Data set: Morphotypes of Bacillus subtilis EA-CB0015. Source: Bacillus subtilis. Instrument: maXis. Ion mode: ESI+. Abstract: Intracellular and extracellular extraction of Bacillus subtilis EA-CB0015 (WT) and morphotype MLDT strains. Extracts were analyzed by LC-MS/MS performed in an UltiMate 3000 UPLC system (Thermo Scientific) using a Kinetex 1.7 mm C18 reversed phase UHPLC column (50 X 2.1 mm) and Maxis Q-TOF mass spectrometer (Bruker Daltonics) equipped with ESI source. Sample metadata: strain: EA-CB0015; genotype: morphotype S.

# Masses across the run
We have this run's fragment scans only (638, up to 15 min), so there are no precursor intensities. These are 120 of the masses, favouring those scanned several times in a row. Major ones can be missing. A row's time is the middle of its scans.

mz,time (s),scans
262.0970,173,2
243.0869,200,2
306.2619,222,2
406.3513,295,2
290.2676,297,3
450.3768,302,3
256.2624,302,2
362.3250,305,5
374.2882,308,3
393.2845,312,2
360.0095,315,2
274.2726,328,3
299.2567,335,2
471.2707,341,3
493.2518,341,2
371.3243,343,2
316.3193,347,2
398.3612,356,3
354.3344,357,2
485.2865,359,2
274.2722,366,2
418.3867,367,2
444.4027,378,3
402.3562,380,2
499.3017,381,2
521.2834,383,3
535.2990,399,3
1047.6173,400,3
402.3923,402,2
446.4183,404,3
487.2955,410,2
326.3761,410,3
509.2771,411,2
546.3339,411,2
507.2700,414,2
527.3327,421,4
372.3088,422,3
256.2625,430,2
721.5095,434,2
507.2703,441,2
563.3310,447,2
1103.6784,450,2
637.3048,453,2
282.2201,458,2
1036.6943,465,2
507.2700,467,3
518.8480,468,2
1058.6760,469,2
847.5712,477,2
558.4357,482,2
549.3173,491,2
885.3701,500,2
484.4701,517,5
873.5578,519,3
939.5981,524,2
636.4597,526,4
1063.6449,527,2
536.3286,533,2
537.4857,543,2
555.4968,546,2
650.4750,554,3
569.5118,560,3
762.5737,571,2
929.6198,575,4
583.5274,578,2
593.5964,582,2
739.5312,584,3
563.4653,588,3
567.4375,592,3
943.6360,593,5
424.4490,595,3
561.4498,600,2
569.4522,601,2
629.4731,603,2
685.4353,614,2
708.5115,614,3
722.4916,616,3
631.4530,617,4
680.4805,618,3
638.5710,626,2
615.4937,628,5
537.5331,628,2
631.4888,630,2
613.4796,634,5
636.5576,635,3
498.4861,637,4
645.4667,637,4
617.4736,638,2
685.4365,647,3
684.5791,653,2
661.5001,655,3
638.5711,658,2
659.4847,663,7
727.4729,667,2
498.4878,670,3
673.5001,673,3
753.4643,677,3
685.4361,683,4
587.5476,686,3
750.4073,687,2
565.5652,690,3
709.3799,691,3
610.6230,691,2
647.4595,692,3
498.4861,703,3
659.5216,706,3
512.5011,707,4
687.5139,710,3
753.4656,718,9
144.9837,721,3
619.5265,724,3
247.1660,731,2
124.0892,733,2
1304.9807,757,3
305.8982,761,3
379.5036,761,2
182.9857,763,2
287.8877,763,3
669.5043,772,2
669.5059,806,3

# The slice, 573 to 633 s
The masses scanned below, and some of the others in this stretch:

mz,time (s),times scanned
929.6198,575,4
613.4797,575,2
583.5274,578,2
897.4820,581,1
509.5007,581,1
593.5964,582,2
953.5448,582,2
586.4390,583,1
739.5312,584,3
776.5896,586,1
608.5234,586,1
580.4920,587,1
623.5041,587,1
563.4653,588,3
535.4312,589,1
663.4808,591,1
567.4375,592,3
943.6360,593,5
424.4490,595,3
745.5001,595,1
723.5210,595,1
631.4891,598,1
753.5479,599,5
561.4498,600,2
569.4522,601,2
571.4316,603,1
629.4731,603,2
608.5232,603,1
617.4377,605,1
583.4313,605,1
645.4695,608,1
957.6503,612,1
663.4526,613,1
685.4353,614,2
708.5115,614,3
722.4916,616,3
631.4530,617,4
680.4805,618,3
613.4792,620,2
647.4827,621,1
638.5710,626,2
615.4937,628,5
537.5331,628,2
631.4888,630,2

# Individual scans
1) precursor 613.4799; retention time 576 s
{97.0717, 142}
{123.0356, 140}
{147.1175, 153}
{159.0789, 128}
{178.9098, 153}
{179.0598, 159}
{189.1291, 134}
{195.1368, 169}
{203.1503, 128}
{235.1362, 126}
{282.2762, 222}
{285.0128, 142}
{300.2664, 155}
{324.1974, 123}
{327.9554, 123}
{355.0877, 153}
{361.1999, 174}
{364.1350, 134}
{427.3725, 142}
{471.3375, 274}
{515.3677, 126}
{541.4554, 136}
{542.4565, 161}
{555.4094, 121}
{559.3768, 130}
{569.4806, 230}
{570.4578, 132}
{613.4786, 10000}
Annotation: Tentative composition C37H66NaO5+. This ion alone may not settle the call.

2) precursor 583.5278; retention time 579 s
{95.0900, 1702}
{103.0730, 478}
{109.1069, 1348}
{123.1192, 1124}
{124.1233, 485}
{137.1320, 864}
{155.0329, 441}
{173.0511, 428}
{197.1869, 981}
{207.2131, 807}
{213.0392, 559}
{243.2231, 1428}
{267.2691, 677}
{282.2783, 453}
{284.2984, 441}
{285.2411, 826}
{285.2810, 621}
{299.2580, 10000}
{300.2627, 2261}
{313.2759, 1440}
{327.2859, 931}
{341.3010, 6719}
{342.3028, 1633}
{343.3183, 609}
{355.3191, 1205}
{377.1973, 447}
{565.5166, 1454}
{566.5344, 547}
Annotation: Likely formula C36H70O5 ([M+H]+, ion C36H71O5+). Some main peaks are unassigned, so the spectrum may be mixed.

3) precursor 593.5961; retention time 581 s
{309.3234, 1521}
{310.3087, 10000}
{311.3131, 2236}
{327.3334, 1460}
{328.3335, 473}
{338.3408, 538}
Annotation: Likely CCCCCCCCCCCCCCCCCC(=O)NCCNC(=O)CCCCCCCCCCCCCCCCC or a close isomer (C38H76N2O2, [M+H]+). Likely class: Fatty Acyls.
Peaks:
338.3408 C22H44NO+
310.3087 C20H40NO+

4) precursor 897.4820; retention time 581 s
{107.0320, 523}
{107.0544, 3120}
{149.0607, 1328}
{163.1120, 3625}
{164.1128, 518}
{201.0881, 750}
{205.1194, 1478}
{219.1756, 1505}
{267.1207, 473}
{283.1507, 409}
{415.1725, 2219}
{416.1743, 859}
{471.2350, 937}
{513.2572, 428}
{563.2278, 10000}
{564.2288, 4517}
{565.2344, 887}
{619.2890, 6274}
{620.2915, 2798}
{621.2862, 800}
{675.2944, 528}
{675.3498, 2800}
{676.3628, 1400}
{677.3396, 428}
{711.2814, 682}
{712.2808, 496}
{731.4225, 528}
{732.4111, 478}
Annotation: Tentative composition C53H69O12+.
Peaks:
731.4225 C44H59O9+
711.2814 C41H43O11+
677.3396 C39H49O10+
675.3498 C40H51O9+
621.2862 C39H41O7+
619.2890 C36H43O9+
563.2278 C32H35O9+
283.1507 C22H19+
219.1756 C15H23O+
163.1120 C11H15O+
149.0607 C9H9O2+
Chance of each structure for C53H68O12 [M+H]+:
CC(C)(C)c1cc(CCC(=O)OCC(COC(=O)CCc2ccc(O)cc2)(COC(=O)CCc2ccc(O)cc2)COC(=O)CCc2cc(C(C)(C)C)c(O)c(C(C)(C)C)c2)ccc1O (in silico): 14%
something else: 86%

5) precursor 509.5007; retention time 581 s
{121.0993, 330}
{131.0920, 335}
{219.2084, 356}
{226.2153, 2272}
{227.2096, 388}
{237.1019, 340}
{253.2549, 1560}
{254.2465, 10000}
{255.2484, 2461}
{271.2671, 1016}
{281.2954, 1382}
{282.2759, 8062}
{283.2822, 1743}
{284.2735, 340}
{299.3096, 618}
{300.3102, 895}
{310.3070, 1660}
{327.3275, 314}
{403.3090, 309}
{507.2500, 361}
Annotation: [M+H]+ of C32H64N2O2; a weak lead is N-[2-(tetradecanoylamino)ethyl]hexadecanamide, CCCCCCCCCCCCCCCC(=O)NCCNC(=O)CCCCCCCCCCCCC or something close to it. A better scan would help confirm this.
Peaks:
281.2954 C18H37N2+
254.2465 C16H32NO+
253.2549 C17H33O+
226.2153 C14H28NO+

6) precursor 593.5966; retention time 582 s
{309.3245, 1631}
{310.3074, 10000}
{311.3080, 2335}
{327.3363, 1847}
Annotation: Composition C38H77N2O2+; not identified further.

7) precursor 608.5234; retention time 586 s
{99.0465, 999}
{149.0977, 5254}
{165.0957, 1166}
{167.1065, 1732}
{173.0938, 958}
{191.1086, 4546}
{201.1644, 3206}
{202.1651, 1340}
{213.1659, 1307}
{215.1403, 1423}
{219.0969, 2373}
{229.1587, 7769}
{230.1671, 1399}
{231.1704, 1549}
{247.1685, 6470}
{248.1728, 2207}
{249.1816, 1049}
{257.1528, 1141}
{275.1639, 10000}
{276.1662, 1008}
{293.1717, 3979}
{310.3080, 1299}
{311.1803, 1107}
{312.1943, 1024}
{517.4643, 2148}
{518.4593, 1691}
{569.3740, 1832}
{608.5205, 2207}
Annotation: Likely formula C37H66O5 ([M+NH4]+, ion C37H70NO5+).
Peaks:
608.5205 precursor
518.4593 C33H60NO3+
517.4643 C34H61O3+
275.1639 C17H23O3+
257.1528 C17H21O2+
247.1685 C16H23O2+
229.1587 C16H21O+
213.1659 C16H21+
201.1644 C15H21+
191.1086 C12H15O2+
167.1065 C10H15O2+
149.0977 C10H13O+

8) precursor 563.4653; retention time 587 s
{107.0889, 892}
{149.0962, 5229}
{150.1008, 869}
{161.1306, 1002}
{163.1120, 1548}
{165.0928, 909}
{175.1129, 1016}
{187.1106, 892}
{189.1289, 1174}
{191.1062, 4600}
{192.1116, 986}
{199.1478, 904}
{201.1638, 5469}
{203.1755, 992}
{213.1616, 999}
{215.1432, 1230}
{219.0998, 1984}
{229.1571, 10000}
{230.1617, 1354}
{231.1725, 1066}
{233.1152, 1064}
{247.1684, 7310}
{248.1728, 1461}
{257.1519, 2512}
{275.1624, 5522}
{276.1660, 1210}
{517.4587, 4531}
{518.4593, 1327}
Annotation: Likely formula C35H62O5 ([M+H]+, ion C35H63O5+).
Peaks:
517.4587 C34H61O3+
275.1624 C17H23O3+
247.1684 C16H23O2+
215.1432 C15H19O+
201.1638 C15H21+
199.1478 C15H19+
191.1062 C12H15O2+
189.1289 C13H17O+
187.1106 C13H15O+
175.1129 C12H15O+
165.0928 C10H13O2+
163.1120 C11H15O+
149.0962 C10H13O+

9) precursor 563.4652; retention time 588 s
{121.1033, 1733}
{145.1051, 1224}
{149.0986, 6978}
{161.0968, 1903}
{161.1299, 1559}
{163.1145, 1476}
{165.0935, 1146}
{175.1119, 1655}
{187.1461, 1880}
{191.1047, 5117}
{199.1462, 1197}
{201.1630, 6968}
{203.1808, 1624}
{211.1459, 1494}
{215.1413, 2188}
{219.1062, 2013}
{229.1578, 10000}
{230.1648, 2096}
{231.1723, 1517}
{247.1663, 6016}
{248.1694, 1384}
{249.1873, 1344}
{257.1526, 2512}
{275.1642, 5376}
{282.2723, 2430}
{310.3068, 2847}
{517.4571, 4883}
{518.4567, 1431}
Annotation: Composition C35H63O5+; not identified further. This ion alone may not settle the call.

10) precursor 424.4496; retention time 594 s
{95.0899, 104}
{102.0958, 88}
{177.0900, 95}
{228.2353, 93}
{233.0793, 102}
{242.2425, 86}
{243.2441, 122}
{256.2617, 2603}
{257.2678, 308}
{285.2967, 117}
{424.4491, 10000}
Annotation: Tentative composition C28H58NO+. A better scan would help confirm this.

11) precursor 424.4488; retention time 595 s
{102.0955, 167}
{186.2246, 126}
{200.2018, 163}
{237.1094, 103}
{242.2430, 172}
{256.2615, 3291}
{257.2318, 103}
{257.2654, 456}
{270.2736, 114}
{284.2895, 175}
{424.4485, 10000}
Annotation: Tentative composition C28H58NO+. A better scan would help confirm this.

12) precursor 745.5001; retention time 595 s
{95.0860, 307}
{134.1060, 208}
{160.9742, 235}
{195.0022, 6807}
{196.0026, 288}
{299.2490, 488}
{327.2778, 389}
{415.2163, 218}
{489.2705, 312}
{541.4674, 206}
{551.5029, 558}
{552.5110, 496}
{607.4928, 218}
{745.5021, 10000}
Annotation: Likely formula C38H75O10P ([M+Na]+, ion C38H75NaO10P+). Likely class: Glycerophospholipids.
Peaks:
745.5021 precursor
195.0022 C3H9NaO6P+
95.0860 C7H11+

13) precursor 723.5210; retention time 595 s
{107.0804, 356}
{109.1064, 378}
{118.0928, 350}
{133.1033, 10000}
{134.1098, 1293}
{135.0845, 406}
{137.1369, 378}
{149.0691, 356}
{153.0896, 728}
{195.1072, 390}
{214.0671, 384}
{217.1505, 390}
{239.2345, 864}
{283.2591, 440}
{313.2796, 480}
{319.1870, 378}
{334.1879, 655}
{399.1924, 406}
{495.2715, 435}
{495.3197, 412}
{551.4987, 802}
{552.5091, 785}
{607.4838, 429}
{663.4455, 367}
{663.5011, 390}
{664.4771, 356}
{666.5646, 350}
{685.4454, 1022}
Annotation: Appears at about the same time as scan 12, and together they fit one molecule, C38H75O10P, as [M+Na]+ there and [M+H]+ here. The ion is then C38H76O10P+.

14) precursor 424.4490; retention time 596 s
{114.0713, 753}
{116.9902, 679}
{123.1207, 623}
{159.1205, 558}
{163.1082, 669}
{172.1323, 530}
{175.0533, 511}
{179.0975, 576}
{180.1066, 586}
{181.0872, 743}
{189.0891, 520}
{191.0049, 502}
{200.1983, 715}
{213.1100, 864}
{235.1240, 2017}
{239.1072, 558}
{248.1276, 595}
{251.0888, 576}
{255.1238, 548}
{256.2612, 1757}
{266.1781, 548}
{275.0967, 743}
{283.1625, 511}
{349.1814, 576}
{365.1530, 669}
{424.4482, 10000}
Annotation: Tentative composition C28H58NO+. A better scan would help confirm this.

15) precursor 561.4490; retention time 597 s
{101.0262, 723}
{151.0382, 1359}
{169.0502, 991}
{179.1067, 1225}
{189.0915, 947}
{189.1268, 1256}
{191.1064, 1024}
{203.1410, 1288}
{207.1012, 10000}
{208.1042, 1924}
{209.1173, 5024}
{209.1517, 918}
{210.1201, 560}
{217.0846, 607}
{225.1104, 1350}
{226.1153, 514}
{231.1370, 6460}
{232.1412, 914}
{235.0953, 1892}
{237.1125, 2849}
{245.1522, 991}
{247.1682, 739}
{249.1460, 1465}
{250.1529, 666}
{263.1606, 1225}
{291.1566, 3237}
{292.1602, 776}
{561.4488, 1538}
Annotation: Likely formula C35H60O5 ([M+H]+, ion C35H61O5+).
Peaks:
561.4488 precursor
247.1682 C16H23O2+
245.1522 C16H21O2+
237.1125 C13H17O4+
235.0953 C13H15O4+
231.1370 C15H19O2+
217.0846 C13H13O3+
209.1173 C12H17O3+
207.1012 C12H15O3+
191.1064 C12H15O2+
189.1268 C13H17O+
189.0915 C12H13O2+
179.1067 C11H15O2+
169.0502 C8H9O4+
151.0382 C8H7O3+

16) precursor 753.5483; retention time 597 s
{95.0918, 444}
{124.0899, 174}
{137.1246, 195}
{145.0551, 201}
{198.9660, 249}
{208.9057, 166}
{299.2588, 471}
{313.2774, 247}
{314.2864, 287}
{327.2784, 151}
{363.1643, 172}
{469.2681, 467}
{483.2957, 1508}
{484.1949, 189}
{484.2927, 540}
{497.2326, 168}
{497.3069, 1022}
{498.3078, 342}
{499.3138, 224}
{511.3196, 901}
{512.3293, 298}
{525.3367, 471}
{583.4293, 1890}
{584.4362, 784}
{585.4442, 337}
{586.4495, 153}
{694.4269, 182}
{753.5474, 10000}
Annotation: No annotation.

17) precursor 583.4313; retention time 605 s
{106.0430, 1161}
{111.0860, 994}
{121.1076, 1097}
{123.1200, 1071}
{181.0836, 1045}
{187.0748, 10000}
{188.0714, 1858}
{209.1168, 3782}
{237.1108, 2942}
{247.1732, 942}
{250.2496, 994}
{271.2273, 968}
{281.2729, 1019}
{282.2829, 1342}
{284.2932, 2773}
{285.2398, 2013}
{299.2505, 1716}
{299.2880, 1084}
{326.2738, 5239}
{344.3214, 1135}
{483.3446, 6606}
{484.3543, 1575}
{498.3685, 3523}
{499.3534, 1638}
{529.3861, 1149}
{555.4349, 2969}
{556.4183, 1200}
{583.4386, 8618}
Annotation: Tentative composition C35H60NaO5+. This ion alone may not settle the call.
Peaks:
583.4386 precursor
555.4349 C34H60NaO4+
483.3446 C29H48NaO4+
271.2273 C16H31O3+
181.0836 C8H14NaO3+

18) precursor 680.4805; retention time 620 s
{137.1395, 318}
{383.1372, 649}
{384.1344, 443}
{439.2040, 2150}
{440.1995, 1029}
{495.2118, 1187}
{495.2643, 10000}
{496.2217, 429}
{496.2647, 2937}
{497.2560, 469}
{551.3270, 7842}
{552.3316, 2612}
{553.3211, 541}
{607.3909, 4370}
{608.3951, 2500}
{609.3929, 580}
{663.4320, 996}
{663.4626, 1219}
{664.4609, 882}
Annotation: Likely Tris(2,4-di-tert-butylphenyl)phosphate, CC(C)(C)c1ccc(OP(=O)(Oc2ccc(C(C)(C)C)cc2C(C)(C)C)Oc2ccc(C(C)(C)C)cc2C(C)(C)C)c(C(C)(C)C)c1 (C42H63O4P, [M+NH4]+). Likely class: Organic phosphoric acids and derivatives.
Peaks:
607.3909 C38H56O4P+
551.3270 C34H48O4P+
495.2643 C30H40O4P+
440.1995 C25H31NO4P+
439.2040 C26H32O4P+
384.1344 C21H23NO4P+
Chance of each structure for C42H63O4P [M+NH4]+:
Tris(2,4-di-tert-butylphenyl)phosphate, CC(C)(C)c1ccc(OP(=O)(Oc2ccc(C(C)(C)C)cc2C(C)(C)C)Oc2ccc(C(C)(C)C)cc2C(C)(C)C)c(C(C)(C)C)c1: 72%
something else: 28%

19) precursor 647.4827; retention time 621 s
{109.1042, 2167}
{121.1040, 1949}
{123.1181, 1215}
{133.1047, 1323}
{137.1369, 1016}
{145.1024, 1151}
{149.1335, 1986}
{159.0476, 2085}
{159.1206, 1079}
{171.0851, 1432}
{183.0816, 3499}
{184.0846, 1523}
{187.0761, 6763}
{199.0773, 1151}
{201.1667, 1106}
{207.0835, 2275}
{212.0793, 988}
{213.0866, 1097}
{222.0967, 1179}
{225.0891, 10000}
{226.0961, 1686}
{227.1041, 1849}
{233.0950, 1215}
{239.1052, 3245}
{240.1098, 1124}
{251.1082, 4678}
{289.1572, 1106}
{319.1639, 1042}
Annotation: Tentative composition C46H63O2+. A better scan would help confirm this.

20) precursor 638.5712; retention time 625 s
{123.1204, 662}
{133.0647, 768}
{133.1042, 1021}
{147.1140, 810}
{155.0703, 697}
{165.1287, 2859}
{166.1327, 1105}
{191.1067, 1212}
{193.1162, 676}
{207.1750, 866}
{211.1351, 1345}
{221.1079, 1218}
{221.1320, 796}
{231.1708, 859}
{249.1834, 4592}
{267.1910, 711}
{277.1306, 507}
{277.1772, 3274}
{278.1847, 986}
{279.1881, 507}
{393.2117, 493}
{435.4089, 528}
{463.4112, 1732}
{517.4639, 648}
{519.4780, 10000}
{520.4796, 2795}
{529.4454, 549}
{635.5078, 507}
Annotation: Tentative composition C39H76NO5+.
Peaks:
519.4780 C34H63O3+
249.1834 C16H25O2+
221.1320 C17H17+
211.1351 C12H19O3+
207.1750 C14H23O+
191.1067 C12H15O2+
165.1287 C11H17O+
155.0703 C8H11O3+
133.0647 C9H9O+

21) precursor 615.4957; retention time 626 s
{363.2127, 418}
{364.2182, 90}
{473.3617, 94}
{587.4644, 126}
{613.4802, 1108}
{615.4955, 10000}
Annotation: Ranked ion formulas (unconfirmed): C34H67N2O7+, score 0.10. Mass differences fit C2H4 to 587.4644.

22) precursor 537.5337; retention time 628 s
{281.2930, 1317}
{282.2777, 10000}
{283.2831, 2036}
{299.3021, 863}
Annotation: [M+H]+ of C34H68N2O2; a weak lead is N-[2-(hexadecanoylamino)ethyl]hexadecanamide, CCCCCCCCCCCCCCCC(=O)NCCNC(=O)CCCCCCCCCCCCCCC or something close to it. Likely class: Fatty Acyls. A better scan would help confirm this.
Peaks:
282.2777 C18H36NO+

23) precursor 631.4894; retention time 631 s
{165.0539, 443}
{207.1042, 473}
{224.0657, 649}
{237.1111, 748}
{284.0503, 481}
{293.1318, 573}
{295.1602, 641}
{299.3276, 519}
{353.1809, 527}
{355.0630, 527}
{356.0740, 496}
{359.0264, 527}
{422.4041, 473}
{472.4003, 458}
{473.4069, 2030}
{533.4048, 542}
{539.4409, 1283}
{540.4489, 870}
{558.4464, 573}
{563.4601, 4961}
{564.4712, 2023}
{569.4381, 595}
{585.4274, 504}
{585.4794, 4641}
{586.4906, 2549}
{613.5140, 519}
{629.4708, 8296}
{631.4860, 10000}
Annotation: Ranked ion formulas (unconfirmed): C34H67N2O8+, score 0.13.

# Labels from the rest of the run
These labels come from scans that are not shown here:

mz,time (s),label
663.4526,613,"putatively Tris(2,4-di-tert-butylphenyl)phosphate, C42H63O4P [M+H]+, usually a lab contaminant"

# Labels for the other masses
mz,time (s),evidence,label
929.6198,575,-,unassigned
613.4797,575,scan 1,tentatively C37H66NaO5+
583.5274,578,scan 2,probably C36H70O5 [M+H]+ (the spectrum may be mixed)
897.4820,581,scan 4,tentatively C53H69O12+
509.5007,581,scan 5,"tentatively N-[2-(tetradecanoylamino)ethyl]hexadecanamide or an isomer, C32H64N2O2 [M+H]+, usually a lab contaminant"
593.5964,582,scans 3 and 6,"likely CCCCCCCCCCCCCCCCCC(=O)NCCNC(=O)CCCCCCCCCCCCCCCCC or an isomer, C38H76N2O2 [M+H]+, usually a lab contaminant"
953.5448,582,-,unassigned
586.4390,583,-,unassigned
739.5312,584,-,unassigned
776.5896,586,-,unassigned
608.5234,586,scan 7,probably C37H66O5 [M+NH4]+
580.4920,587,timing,probably [M+NH4]+ of the molecule that gives 563.4653 (C35H62O5)
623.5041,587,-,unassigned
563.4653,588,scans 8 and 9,probably C35H62O5 [M+H]+
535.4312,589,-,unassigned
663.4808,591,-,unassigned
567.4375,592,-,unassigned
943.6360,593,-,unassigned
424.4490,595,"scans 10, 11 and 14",tentatively C28H58NO+
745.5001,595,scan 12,probably C38H75O10P [M+Na]+
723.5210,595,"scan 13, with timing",probably [M+H]+ of the molecule that gives 745.5001 (C38H75O10P)
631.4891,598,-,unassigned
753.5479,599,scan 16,unassigned
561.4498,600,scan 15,probably C35H60O5 [M+H]+
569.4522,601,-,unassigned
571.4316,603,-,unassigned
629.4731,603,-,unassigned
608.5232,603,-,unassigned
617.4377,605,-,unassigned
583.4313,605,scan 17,tentatively C35H60NaO5+
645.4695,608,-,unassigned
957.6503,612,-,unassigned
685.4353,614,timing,"probably [M+Na]+ of the molecule that gives 680.4805 (likely Tris(2,4-di-tert-butylphenyl)phosphate), usually a lab contaminant"
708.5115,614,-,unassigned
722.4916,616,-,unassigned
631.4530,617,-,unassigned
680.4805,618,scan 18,"likely Tris(2,4-di-tert-butylphenyl)phosphate, C42H63O4P [M+NH4]+, usually a lab contaminant"
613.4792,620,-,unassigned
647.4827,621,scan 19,tentatively C46H63O2+
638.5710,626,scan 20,tentatively C39H76NO5+
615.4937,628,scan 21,unassigned
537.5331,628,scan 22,"tentatively N-[2-(hexadecanoylamino)ethyl]hexadecanamide or an isomer, C34H68N2O2 [M+H]+, usually a lab contaminant"
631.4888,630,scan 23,unassigned

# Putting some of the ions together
- At 588 s, 2 masses probably come from one molecule, C35H62O5: 563.4653 [M+H]+ and 580.4920 [M+NH4]+.
- At 595 s, 2 masses probably come from one molecule, C38H75O10P: 745.5001 [M+Na]+ and 723.5210 [M+H]+.
- At 618 s, 2 masses probably come from one molecule, likely Tris(2,4-di-tert-butylphenyl)phosphate (C42H63O4P), usually a lab contaminant: 680.4805 [M+NH4]+ and 685.4353 [M+Na]+.